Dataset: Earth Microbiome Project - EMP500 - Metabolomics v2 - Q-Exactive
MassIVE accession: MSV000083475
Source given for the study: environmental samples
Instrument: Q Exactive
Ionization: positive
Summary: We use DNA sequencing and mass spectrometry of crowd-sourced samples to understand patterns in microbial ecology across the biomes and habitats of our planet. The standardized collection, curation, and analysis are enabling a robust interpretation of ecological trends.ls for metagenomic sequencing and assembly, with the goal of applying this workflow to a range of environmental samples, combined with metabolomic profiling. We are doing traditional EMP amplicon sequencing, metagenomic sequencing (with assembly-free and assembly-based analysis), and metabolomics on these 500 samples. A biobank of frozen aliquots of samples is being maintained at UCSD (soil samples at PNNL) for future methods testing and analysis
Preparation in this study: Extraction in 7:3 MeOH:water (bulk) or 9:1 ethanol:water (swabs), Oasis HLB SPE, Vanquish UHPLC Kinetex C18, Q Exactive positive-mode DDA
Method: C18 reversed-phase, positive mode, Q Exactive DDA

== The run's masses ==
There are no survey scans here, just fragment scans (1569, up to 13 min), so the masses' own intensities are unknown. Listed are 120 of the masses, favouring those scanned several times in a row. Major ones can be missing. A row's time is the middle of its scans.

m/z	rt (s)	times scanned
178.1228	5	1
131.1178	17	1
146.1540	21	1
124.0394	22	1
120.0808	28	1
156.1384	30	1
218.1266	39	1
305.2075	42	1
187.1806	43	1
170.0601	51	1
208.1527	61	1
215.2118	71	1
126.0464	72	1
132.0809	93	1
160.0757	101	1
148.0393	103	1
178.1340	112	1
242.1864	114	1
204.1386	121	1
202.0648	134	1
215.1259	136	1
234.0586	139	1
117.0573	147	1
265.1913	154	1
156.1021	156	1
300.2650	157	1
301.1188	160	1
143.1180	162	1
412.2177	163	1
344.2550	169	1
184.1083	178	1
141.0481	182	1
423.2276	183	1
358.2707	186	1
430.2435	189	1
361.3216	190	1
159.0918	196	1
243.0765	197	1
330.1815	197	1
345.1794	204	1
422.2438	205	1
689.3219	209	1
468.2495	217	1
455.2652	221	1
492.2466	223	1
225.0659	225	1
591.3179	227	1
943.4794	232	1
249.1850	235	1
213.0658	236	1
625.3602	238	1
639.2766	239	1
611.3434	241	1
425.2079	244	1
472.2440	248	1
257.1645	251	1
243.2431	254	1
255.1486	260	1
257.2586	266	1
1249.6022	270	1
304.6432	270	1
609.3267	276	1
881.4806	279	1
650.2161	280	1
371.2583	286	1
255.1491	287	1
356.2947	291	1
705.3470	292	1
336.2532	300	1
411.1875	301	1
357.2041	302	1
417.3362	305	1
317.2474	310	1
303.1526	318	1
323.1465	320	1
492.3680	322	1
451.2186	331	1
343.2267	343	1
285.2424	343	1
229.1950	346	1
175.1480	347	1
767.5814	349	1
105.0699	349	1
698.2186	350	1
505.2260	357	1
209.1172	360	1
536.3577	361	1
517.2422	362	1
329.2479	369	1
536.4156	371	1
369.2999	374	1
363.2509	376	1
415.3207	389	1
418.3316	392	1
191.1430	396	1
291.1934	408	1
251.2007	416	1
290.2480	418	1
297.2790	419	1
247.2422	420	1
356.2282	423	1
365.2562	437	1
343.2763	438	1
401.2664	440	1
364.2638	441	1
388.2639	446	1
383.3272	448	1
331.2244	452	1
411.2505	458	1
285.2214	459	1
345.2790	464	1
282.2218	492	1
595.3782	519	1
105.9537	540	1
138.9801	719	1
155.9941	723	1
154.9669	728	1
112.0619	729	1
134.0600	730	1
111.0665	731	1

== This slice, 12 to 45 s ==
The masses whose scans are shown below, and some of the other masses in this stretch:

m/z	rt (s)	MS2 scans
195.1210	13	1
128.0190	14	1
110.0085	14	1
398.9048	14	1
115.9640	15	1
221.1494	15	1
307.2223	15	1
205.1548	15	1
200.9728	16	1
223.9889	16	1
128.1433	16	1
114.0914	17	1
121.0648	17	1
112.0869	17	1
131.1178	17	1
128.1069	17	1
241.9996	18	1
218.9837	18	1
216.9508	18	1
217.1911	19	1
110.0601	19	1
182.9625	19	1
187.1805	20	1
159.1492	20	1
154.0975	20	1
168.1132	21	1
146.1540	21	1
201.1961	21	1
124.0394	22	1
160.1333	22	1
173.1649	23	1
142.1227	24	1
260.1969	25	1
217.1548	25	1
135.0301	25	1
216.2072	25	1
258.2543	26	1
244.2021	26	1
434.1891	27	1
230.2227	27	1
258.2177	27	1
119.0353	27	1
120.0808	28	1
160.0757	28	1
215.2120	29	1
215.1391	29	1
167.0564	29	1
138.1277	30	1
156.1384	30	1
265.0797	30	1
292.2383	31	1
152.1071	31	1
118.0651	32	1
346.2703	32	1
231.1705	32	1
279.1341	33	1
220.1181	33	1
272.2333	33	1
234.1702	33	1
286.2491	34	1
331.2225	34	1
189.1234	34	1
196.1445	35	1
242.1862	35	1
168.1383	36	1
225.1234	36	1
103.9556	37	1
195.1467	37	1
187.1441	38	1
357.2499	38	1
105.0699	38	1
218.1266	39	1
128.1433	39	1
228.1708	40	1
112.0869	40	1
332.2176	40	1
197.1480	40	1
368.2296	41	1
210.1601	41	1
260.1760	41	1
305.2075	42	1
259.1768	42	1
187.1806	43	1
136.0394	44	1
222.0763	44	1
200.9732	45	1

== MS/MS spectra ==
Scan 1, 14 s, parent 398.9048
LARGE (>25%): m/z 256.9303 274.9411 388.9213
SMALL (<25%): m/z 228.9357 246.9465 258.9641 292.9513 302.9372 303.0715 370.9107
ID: Likely inorganic or metal-containing ion.

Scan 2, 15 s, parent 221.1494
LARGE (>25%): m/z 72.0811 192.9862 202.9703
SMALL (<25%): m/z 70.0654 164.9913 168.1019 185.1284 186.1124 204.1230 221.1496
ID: Ion C9H21N2O4+, likely [M+H]+ of C9H20N2O4; structure open.
Chance of each structure for C9H20N2O4 [M+H]+:
NCCCCNCC(=O)C(O)C(O)CO (in silico) 0.18
2-(4-aminobutylamino)oxane-3,4,5-triol, NCCCCNC1OCC(O)C(O)C1O 0.03
something else 0.79
Peak assignments:
70.0654: C4H8N+
72.0811: C4H10N+
168.1019: C9H14NO2+
185.1284: C9H17N2O2+
186.1124: C9H16NO3+
204.1230: C9H18NO4+
221.1496: precursor

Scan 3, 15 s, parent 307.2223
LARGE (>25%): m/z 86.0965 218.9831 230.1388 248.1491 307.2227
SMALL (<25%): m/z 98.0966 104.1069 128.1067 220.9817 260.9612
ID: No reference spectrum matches. Formula: undetermined. Precursor loses C3H9N to 248.1491. Small ions: 128.1067 C7H14NO+, 104.1069 C5H14NO+, 98.0966 C6H12N+, 86.0965 C5H12N+. Possible markers: 86.0965 (leucine or isoleucine immonium).

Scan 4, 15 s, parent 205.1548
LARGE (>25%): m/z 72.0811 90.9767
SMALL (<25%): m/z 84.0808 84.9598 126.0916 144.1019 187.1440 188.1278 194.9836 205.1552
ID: Ion C9H21N2O3+, likely [M+H]+ of C9H20N2O3; structure open. Some main peaks are unassigned, so the spectrum may be mixed.

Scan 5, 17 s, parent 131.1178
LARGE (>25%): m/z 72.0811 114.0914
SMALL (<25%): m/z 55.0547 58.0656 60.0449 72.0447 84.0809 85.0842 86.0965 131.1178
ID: Best structure, with high confidence: N-acetylputrescine, CC(=O)NCCCCN (C6H14N2O, [M+H]+). Class: Carboximidic acids and derivatives.
Chance of each structure for C6H14N2O [M+H]+:
N-acetylputrescine, CC(=O)NCCCCN 0.99
something else 0.01
Peak assignments:
72.0447: C3H6NO+
72.0811: C4H10N+ (*CCCCN)
86.0965: C5H12N+
114.0914: C6H12NO+
131.1178: precursor

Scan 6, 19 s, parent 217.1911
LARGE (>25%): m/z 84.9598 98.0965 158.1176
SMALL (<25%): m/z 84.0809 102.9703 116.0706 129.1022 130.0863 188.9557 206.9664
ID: Composition C11H25N2O2+; not identified further.
Peak assignments:
84.0809: C5H10N+
98.0965: C6H12N+
116.0706: C5H10NO2+
129.1022: C6H13N2O+
130.0863: C6H12NO2+
158.1176: C8H16NO2+

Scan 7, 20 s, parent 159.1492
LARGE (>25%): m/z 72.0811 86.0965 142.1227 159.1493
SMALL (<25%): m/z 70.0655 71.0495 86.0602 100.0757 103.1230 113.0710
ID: Ion C8H19N2O+, likely [M+H]+ of C8H18N2O; structure open. Class: Carboximidic acids and derivatives.
Chance of each structure for C8H18N2O [M+H]+:
CCC=C(O)NCCCCN (in silico) 0.12
something else 0.88
Peak assignments:
70.0655: C4H8N+
71.0495: C4H7O+
72.0811: C4H10N+
86.0602: C4H8NO+
86.0965: C5H12N+
100.0757: C5H10NO+
142.1227: C8H16NO+
159.1493: precursor

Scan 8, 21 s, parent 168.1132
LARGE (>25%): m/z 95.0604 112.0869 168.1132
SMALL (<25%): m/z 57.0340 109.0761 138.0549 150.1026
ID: C8H13N3O, [M+H]+, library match (level 2). SMILES CCC(=O)NCCc1c[nH]cn1.
Peak assignments:
57.0340: C3H5O+
95.0604: C5H7N2+ (*CCc1c[nH]cn1)
109.0761: C6H9N2+
112.0869: C5H10N3+ (*NCCc1c[nH]cn1)
150.1026: C8H12N3+
168.1132: precursor

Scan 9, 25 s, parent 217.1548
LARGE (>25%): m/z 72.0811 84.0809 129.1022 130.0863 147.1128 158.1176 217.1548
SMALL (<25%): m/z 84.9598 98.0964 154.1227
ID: Tentative: Lys-C4:0 (C10H20N2O3, [M+H]+), CCCC(=O)NC(CCCCN)C(=O)O, or a close isomer. The spectrum does not separate it from C4:0 N-Acyl Lysine (CCCC(=O)NCCCCC(N)C(=O)O).
Peak assignments:
72.0811: C4H10N+
84.0809: C5H10N+
129.1022: C6H13N2O+
130.0863: C6H12NO2+
147.1128: C6H15N2O2+
154.1227: C9H16NO+
217.1548: precursor

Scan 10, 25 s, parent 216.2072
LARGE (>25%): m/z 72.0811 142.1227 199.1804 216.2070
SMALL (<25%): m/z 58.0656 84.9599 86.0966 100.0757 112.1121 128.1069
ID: Ion C11H26N3O+, likely [M+H]+ of C11H25N3O; structure open. Class: Carboximidic acids and derivatives.
Chance of each structure for C11H25N3O [M+H]+:
CC(C)C(=O)NCCCCNCCCN (in silico) 0.08
CCCC(=O)NCCCCNCCCN (in silico) 0.04
something else 0.88
Peak assignments:
58.0656: C3H8N+
72.0811: C4H10N+
86.0966: C5H12N+
100.0757: C5H10NO+
112.1121: C7H14N+
128.1069: C7H14NO+
142.1227: C8H16NO+
199.1804: C11H23N2O+
216.2070: precursor

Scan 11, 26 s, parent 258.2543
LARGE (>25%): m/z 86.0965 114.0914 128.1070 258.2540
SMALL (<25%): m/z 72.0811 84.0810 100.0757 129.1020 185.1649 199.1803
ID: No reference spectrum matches. Tentative formulas, best first: C14H32N3O+ 0.34. Precursor loses C3H9N to 199.1803. Small ions: 129.1020 C6H13N2O+, 128.1070 C7H14NO+, 114.0914 C6H12NO+, 100.0757 C5H10NO+, 86.0965 C5H12N+, 84.0810 C5H10N+, 72.0811 C4H10N+. Possible markers: 86.0965 (leucine or isoleucine immonium).

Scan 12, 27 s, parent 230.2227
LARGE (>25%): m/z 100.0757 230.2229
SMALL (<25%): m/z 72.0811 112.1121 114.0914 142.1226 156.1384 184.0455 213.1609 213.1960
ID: Ion C12H28N3O+, likely [M+H]+ of C12H27N3O; structure open.
Chance of each structure for C12H27N3O [M+H]+:
CCCCC(=O)NCCCNCCCCN (in silico) 0.11
CC(C)CC(=O)NCCCNCCCCN (in silico) 0.05
something else 0.84
Peak assignments:
72.0811: C4H10N+
100.0757: C5H10NO+
112.1121: C7H14N+
114.0914: C6H12NO+
142.1226: C8H16NO+
156.1384: C9H18NO+
213.1960: C12H25N2O+
230.2229: precursor

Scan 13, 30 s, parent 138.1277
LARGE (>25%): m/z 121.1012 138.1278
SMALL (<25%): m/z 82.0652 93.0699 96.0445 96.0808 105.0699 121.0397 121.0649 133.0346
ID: Composition C9H16N+; not identified further.
Peak assignments:
82.0652: C5H8N+
93.0699: C7H9+
96.0808: C6H10N+
121.1012: C9H13+
138.1278: precursor

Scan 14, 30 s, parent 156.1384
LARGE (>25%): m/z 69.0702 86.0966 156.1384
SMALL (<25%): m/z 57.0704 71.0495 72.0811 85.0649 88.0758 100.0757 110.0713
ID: Composition C9H18NO+; not identified further. Possibly formed in the source.
Peak assignments:
57.0704: C4H9+
69.0702: C5H9+
71.0495: C4H7O+
72.0811: C4H10N+
85.0649: C5H9O+
86.0966: C5H12N+
88.0758: C4H10NO+
100.0757: C5H10NO+
156.1384: precursor

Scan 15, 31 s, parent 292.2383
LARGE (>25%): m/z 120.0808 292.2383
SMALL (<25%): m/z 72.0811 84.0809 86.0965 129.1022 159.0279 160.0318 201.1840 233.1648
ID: Ion C17H30N3O+, likely [M]+ of C17H30N3O; structure open.
Chance of each structure for C17H30N3O [M]+:
C[N+](C)(C)CCCCCNC(=O)C(N)Cc1ccccc1 (in silico) 0.14
something else 0.86
Peak assignments:
72.0811: C4H10N+
84.0809: C5H10N+
86.0965: C5H12N+
120.0808: C8H10N+
129.1022: C6H13N2O+
233.1648: C14H21N2O+
292.2383: precursor

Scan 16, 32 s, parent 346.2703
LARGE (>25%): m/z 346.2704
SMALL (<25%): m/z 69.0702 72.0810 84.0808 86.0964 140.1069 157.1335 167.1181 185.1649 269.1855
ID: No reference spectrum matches. Tentative formulas, best first: C17H36N3O4+ 0.84. If C17H36N3O4+: peaks explained: 269.1855 C14H25N2O3+, 185.1649 C10H21N2O+, 167.1181 C9H15N2O+, 157.1335 C8H17N2O+, 140.1069 C8H14NO+, 86.0964 C5H12N+, 84.0808 C5H10N+, 72.0810 C4H10N+, 69.0702 C5H9+.

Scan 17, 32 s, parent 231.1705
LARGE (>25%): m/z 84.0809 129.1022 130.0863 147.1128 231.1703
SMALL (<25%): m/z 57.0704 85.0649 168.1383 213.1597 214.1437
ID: Ion C11H23N2O3+, likely [M+H]+ of C11H22N2O3; structure open. Class: Carboxylic acids and derivatives.
Chance of each structure for C11H22N2O3 [M+H]+:
6-amino-2-(3-methylbutanoylamino)hexanoic acid, CC(C)CC(=O)NC(CCCCN)C(=O)O 0.12
Lys-C5:0, CCCCC(=O)NC(CCCCN)C(=O)O (in silico) 0.12
2-amino-6-(pentanoylamino)hexanoic acid, CCCCC(=O)NCCCCC(N)C(=O)O (in silico) 0.03
something else 0.73
Peak assignments:
57.0704: C4H9+
84.0809: C5H10N+
85.0649: C5H9O+
129.1022: C6H13N2O+
130.0863: C6H12NO2+
147.1128: C6H15N2O2+
168.1383: C10H18NO+
213.1597: C11H21N2O2+
214.1437: C11H20NO3+
231.1703: precursor

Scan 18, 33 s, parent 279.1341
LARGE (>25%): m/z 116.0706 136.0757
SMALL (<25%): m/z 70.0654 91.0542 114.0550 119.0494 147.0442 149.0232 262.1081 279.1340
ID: Level 2: tyrosyl-proline | C14H18N2O4 | [M+H]+ | c1(CC(N)C(=O)N2CCCC2C(=O)O)ccc(O)cc1. Belongs to Organic acids and derivatives > Carboxylic acids and derivatives.
Peak assignments:
70.0654: C4H8N+ pyrrolinium (proline/pyrrolidine immonium)
91.0542: C7H7+ benzyl/tropylium
114.0550: C5H8NO2+ (*N1CCCC1C(=O)O)
116.0706: C5H10NO2+ (*N1CCCC1C(=O)O)
119.0494: C8H7O+
136.0757: C8H10NO+ tyrosine immonium
147.0442: C9H7O2+
262.1081: C14H16NO4+
279.1340: precursor

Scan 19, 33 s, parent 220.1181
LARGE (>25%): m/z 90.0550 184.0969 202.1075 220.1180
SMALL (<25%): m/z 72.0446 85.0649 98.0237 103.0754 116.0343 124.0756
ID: C9H17NO5, seen as [M+H]+. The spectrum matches pantothenic acid, OCC(C)(C)C(O)C(=O)NCCC(=O)O (MSI level 2). Compound class: Organooxygen compounds.
Peak assignments:
72.0446: C3H6NO+
85.0649: C5H9O+
90.0550: C3H8NO2+
98.0237: C4H4NO2+
103.0754: C5H11O2+ (*C(O)C(C)(C)CO)
116.0343: C4H6NO3+ (*C(=O)NCCC(=O)O)
124.0756: C7H10NO+
184.0969: C9H14NO3+
202.1075: C9H16NO4+
220.1180: precursor

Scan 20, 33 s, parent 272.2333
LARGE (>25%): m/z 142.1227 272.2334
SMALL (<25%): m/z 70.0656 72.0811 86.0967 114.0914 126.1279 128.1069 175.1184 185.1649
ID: Ion C14H30N3O2+, likely [M+H]+ of C14H29N3O2; structure open.
Chance of each structure for C14H29N3O2 [M+H]+:
CCCC(=O)NCCCCNCCCCNC(C)=O (in silico) 0.17
something else 0.83
Peak assignments:
70.0656: C4H8N+
72.0811: C4H10N+
86.0967: C5H12N+
114.0914: C6H12NO+
126.1279: C8H16N+
128.1069: C7H14NO+
142.1227: C8H16NO+
185.1649: C10H21N2O+
272.2334: precursor

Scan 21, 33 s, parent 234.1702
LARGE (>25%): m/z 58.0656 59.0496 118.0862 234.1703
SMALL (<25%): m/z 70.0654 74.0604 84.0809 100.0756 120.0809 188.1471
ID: Composition C11H24NO4+; not identified further.
Peak assignments:
58.0656: C3H8N+
59.0496: C3H7O+
74.0604: C3H8NO+
118.0862: C5H12NO2+
234.1703: precursor

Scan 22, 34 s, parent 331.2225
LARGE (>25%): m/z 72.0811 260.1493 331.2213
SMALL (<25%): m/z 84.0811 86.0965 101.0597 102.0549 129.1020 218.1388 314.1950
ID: Ion C16H31N2O5+; neutral C16H30N2O5, RDBE 3; structure open.
Peak assignments:
72.0811: C4H10N+
84.0811: C5H10N+
86.0965: C5H12N+
101.0597: C5H9O2+
102.0549: C4H8NO2+
129.1020: C6H13N2O+
218.1388: C10H20NO4+
260.1493: C12H22NO5+
331.2213: precursor

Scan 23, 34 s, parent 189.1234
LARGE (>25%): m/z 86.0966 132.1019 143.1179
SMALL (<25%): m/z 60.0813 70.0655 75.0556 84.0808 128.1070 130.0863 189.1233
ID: Ion C8H17N2O3+, likely [M+H]+ of C8H16N2O3; structure open.
Chance of each structure for C8H16N2O3 [M+H]+:
Gly-Ile, CCC(C)C(NC(=O)CN)C(=O)O 0.15
Gly-Leu, CC(C)CC(NC(=O)CN)C(=O)O 0.12
something else 0.73
Peak assignments:
75.0556: C2H7N2O+
84.0808: C5H10N+
86.0966: C5H12N+
130.0863: C6H12NO2+
132.1019: C6H14NO2+
143.1179: C7H15N2O+
189.1233: precursor

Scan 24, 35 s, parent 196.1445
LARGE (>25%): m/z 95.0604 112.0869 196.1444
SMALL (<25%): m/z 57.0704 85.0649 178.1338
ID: Ion C10H18N3O+, likely [M+H]+ of C10H17N3O; structure open. Class: Fatty Acyls.
Peak assignments:
57.0704: C4H9+
95.0604: C5H7N2+
112.0869: C5H10N3+
178.1338: C10H16N3+
196.1444: precursor

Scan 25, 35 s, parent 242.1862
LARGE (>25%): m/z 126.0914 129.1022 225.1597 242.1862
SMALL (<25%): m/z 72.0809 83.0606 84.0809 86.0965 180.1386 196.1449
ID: Ion C12H24N3O2+, likely [M+H]+ of C12H23N3O2; structure open.
Peak assignments:
72.0809: C4H10N+
83.0606: C4H7N2+
84.0809: C5H10N+
86.0965: C5H12N+
126.0914: C7H12NO+
129.1022: C6H13N2O+
180.1386: C11H18NO+
196.1449: C10H18N3O+
225.1597: C12H21N2O2+
242.1862: precursor

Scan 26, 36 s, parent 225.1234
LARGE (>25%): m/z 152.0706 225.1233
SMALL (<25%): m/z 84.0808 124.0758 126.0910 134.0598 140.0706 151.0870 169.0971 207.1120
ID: Ion C11H17N2O3+, likely [M+H]+ of C11H16N2O3; structure open. Class: Pyridines and derivatives.
Chance of each structure for C11H16N2O3 [M+H]+:
CCC(=O)NCc1c(CO)cnc(C)c1O 0.24
something else 0.76
Peak assignments:
134.0598: C8H8NO+
140.0706: C7H10NO2+
152.0706: C8H10NO2+
225.1233: precursor

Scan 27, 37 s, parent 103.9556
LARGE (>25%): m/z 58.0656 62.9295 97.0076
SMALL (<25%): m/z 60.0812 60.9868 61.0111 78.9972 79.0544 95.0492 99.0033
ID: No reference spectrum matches. Formula: undetermined.

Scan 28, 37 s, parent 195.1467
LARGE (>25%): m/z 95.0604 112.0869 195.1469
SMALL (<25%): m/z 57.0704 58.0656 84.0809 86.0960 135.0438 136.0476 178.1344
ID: Composition C9H20N2NaO+; not identified further. Another ion of the same compound would help confirm this.

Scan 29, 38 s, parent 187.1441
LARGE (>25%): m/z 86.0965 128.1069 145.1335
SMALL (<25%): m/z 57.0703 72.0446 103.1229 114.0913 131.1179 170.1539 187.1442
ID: Putatively N-(5-acetamidopentyl)acetamide (C9H18N2O2, [M+H]+): O=C(C)NCCCCCNC(C)=O.
Peak assignments:
72.0446: C3H6NO+
86.0965: C5H12N+
103.1229: C5H15N2+
114.0913: C6H12NO+ (*CCCCNC(C)=O)
128.1069: C7H14NO+ (*CCCCCNC(C)=O)
131.1179: C6H15N2O+
145.1335: C7H17N2O+
187.1442: precursor

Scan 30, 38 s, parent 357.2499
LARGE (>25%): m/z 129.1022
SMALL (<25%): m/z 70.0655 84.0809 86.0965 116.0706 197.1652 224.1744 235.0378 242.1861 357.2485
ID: Tentatively Lys-Leu-Pro, CC(C)CC(NC(=O)C(N)CCCCN)C(=O)N1CCCC1C(=O)O or a related isomer (C17H32N4O4, [M+H]+). Class: Carboxylic acids and derivatives.
Chance of each structure for C17H32N4O4 [M+H]+:
Lys-Leu-Pro, CC(C)CC(NC(=O)C(N)CCCCN)C(=O)N1CCCC1C(=O)O 0.11
Lys-Ile-Pro, CCC(C)C(NC(=O)C(N)CCCCN)C(=O)N1CCCC1C(=O)O 0.11
something else 0.78
Peak assignments:
70.0655: C4H8N+
84.0809: C5H10N+
86.0965: C5H12N+
116.0706: C5H10NO2+
129.1022: C6H13N2O+
197.1652: C11H21N2O+
242.1861: C12H24N3O2+
357.2485: precursor

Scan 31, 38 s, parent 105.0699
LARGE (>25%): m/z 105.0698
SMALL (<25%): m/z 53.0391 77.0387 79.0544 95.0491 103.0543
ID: Composition C8H9+; not identified further.

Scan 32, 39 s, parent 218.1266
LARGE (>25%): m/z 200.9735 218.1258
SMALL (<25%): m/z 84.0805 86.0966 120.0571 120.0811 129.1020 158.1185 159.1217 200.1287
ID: Comes out with scan 24, and the two masses fit one molecule, C10H17N3O, as [M+H]+ there and [M+Na]+ here. So this ion is probably C10H17N3NaO+.

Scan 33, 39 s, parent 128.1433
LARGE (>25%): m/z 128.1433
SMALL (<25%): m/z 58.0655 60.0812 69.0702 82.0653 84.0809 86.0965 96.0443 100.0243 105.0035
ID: Ion C8H18N+, likely [M+H]+ of C8H17N; structure open. Class: Organonitrogen compounds.
Peak assignments:
58.0655: C3H8N+
60.0812: C3H10N+
69.0702: C5H9+
84.0809: C5H10N+
86.0965: C5H12N+
128.1433: precursor

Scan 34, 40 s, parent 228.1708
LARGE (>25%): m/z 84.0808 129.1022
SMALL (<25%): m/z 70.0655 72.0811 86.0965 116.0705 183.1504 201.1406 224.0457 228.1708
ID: Composition C11H22N3O2+; not identified further.
Peak assignments:
70.0655: C4H8N+
72.0811: C4H10N+
84.0808: C5H10N+
86.0965: C5H12N+
116.0705: C5H10NO2+
129.1022: C6H13N2O+
228.1708: precursor

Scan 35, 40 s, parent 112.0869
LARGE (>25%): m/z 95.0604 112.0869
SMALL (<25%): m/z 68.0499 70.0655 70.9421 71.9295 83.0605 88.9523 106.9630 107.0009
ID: Likely Histamine, NCCc1c[nH]cn1 (C5H9N3, [M+H]+). Class: Organonitrogen compounds.
Chance of each structure for C5H9N3 [M+H]+:
Histamine, NCCc1c[nH]cn1 0.88
something else 0.12
Peak assignments:
83.0605: C4H7N2+
95.0604: C5H7N2+
112.0869: precursor

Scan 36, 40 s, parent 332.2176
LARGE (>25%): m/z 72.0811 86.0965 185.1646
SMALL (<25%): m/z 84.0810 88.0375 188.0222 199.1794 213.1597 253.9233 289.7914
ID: Ion C15H30N3O5+, likely [M+H]+ of C15H29N3O5; structure open.
Chance of each structure for C15H29N3O5 [M+H]+:
Leu-Val-Thr, CC(C)CC(N)C(=O)NC(C(=O)NC(C(=O)O)C(C)O)C(C)C 0.09
Ile-Val-Thr, CCC(C)C(N)C(=O)NC(C(=O)NC(C(=O)O)C(C)O)C(C)C 0.03
something else 0.88
Peak assignments:
72.0811: C4H10N+
84.0810: C5H10N+
86.0965: C5H12N+
185.1646: C10H21N2O+
213.1597: C11H21N2O2+

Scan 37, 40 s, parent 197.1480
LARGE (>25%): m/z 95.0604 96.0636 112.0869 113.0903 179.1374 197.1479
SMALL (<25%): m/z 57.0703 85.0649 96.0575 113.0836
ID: Composition C10H18N3O+; not identified further. The selected precursor is its M+1 isotope peak.

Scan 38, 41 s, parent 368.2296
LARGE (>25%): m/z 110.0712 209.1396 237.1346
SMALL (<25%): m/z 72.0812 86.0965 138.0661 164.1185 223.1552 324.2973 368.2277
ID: Ion C17H30N5O4+, likely [M+H]+ of C17H29N5O4; structure open.
Chance of each structure for C17H29N5O4 [M+H]+:
CCC(C)C(NC(=O)C(NC(=O)C(N)Cc1cnc[nH]1)C(C)C)C(=O)O 0.17
CC(C)CC(NC(=O)C(NC(=O)C(N)Cc1cnc[nH]1)C(C)C)C(=O)O 0.06
something else 0.77
Peak assignments:
72.0812: C4H10N+
86.0965: C5H12N+
110.0712: C5H8N3+
138.0661: C6H8N3O+
164.1185: C9H14N3+
209.1396: C10H17N4O+
223.1552: C11H19N4O+
237.1346: C11H17N4O2+
368.2277: precursor

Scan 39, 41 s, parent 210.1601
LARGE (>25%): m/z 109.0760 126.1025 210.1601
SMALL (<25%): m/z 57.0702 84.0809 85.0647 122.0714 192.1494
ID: Ion C11H20N3O+, likely [M+H]+ of C11H19N3O; structure open. Class: Fatty Acyls.
Peak assignments:
109.0760: C6H9N2+
126.1025: C6H12N3+
192.1494: C11H18N3+
210.1601: precursor

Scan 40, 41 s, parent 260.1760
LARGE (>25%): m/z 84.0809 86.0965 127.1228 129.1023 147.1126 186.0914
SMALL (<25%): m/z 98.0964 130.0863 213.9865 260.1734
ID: Best ion formula, uncertain: C15H22N3O+. Another ion of the same compound would help confirm this.
Peak assignments:
84.0809: C5H10N+
86.0965: C5H12N+
98.0964: C6H12N+
127.1228: C7H15N2+
129.1023: C6H13N2O+
186.0914: C12H12NO+
260.1734: precursor

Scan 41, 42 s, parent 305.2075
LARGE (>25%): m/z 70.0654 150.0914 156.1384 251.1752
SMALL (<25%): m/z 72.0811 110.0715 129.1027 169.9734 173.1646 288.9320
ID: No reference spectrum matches. Tentative formulas, best first: C14H29N2O5+ 0.73. If right, neutral C14H28N2O5, [M+H]+. If C14H29N2O5+: fragment formulas: 251.1752 C14H23N2O2+, 173.1646 C9H21N2O+, 156.1384 C9H18NO+, 150.0914 C9H12NO+, 129.1027 C6H13N2O+, 72.0811 C4H10N+, 70.0654 C4H8N+. Precursor loses 3 H2O to 251.1752.

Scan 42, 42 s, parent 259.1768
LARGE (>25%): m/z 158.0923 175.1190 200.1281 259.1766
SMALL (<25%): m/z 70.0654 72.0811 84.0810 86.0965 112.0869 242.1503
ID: C11H22N4O3, [M+H]+: Arg-C5:0 or an isomer (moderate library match). CCCCC(=O)NC(CCCNC(=N)N)C(=O)O.
Peak assignments:
70.0654: C4H8N+
72.0811: C4H10N+
86.0965: C5H12N+
112.0869: C5H10N3+
158.0923: C6H12N3O2+
175.1190: C6H15N4O2+
200.1281: C10H18NO3+
242.1503: C11H20N3O3+
259.1766: precursor

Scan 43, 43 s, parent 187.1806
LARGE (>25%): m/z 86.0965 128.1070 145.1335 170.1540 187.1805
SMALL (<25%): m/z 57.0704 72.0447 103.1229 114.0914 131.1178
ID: Ion C10H23N2O+, likely [M+H]+ of C10H22N2O; structure open.
Peak assignments:
57.0704: C4H9+
72.0447: C3H6NO+
86.0965: C5H12N+
103.1229: C5H15N2+
114.0914: C6H12NO+
128.1070: C7H14NO+
131.1178: C6H15N2O+
145.1335: C7H17N2O+
170.1540: C10H20NO+
187.1805: precursor

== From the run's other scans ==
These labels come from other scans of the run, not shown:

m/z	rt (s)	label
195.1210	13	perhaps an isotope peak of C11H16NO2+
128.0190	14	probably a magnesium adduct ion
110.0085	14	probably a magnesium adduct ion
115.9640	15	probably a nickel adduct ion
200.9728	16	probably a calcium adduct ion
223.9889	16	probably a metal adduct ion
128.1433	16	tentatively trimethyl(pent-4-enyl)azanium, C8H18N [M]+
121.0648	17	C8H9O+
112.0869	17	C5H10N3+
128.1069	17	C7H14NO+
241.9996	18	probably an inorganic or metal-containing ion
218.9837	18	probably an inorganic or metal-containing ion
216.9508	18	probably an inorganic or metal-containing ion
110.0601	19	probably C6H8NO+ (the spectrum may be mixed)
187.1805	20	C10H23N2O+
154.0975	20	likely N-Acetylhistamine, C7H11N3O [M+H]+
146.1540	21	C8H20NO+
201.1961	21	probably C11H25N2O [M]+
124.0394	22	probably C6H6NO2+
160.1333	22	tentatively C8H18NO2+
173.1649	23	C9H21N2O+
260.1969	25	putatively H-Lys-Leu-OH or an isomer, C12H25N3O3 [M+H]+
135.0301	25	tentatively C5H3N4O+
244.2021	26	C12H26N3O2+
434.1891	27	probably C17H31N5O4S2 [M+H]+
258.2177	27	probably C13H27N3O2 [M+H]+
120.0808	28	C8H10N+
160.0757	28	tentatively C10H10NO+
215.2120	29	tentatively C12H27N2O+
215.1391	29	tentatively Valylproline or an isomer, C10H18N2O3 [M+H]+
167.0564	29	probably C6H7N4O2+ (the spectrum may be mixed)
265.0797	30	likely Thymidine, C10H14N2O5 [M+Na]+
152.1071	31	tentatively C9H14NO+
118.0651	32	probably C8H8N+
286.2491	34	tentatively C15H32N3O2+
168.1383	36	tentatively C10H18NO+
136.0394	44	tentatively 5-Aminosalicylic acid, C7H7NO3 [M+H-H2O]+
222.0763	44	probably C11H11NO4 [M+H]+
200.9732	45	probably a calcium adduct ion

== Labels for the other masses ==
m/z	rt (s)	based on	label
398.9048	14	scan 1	probably an inorganic or metal-containing ion
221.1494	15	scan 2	probably C9H20N2O4 [M+H]+
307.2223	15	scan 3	unlabelled
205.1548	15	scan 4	probably C9H20N2O3 [M+H]+ (the spectrum may be mixed)
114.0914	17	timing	probably [M+H-NH3]+ of the molecule that gives 131.1178 (N-acetylputrescine)
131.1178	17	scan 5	N-acetylputrescine, C6H14N2O [M+H]+
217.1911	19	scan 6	C11H25N2O2+
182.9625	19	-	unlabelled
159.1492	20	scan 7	probably C8H18N2O [M+H]+
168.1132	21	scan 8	putatively CCC(=O)NCCc1c[nH]cn1, C8H13N3O [M+H]+
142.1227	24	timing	probably [M+H-NH3]+ of the molecule that gives 159.1492 (C8H18N2O)
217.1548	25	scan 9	tentatively Lys-C4:0 or an isomer, C10H20N2O3 [M+H]+
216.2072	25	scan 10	probably C11H25N3O [M+H]+
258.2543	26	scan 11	unlabelled
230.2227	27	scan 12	probably C12H27N3O [M+H]+
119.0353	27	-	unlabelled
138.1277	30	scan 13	C9H16N+
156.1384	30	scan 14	C9H18NO+
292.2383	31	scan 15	probably C17H30N3O [M]+
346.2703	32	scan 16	unlabelled
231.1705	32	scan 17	probably C11H22N2O3 [M+H]+
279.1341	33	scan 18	putatively tyrosyl-proline, C14H18N2O4 [M+H]+
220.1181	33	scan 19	putatively pantothenic acid, C9H17NO5 [M+H]+
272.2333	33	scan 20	probably C14H29N3O2 [M+H]+
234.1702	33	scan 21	C11H24NO4+
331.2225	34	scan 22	C16H31N2O5+
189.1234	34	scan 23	probably C8H16N2O3 [M+H]+
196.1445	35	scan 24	probably C10H17N3O [M+H]+
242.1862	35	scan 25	probably C12H23N3O2 [M+H]+
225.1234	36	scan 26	probably C11H16N2O3 [M+H]+
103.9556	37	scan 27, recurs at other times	unlabelled (perhaps background, or a peak's tail)
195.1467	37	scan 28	probably C9H20N2NaO+
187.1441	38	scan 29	putatively N-(5-acetamidopentyl)acetamide, C9H18N2O2 [M+H]+
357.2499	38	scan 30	tentatively Lys-Leu-Pro or an isomer, C17H32N4O4 [M+H]+
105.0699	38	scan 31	probably C8H9+
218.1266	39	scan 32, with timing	probably [M+Na]+ of the molecule that gives 196.1445 (C10H17N3O)
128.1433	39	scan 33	probably C8H17N [M+H]+
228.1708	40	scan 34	C11H22N3O2+
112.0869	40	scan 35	likely Histamine, C5H9N3 [M+H]+
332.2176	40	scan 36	probably C15H29N3O5 [M+H]+
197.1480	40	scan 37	perhaps an isotope peak of C10H18N3O+
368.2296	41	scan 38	probably C17H29N5O4 [M+H]+
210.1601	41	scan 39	probably C11H19N3O [M+H]+
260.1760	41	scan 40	tentatively C15H22N3O+
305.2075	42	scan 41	unlabelled
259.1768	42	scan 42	tentatively Arg-C5:0 or an isomer, C11H22N4O3 [M+H]+
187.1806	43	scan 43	probably C10H22N2O [M+H]+

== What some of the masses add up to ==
- At 17 s, 2 masses probably come from one molecule, N-acetylputrescine (C6H14N2O): 131.1178 [M+H]+ and 114.0914 [M+H-NH3]+.
- At 20 s, 2 masses probably come from one molecule, C8H18N2O: 159.1492 [M+H]+ and 142.1227 [M+H-NH3]+.
- At 35 s, 2 masses probably come from one molecule, C10H17N3O: 196.1445 [M+H]+ and 218.1266 [M+Na]+.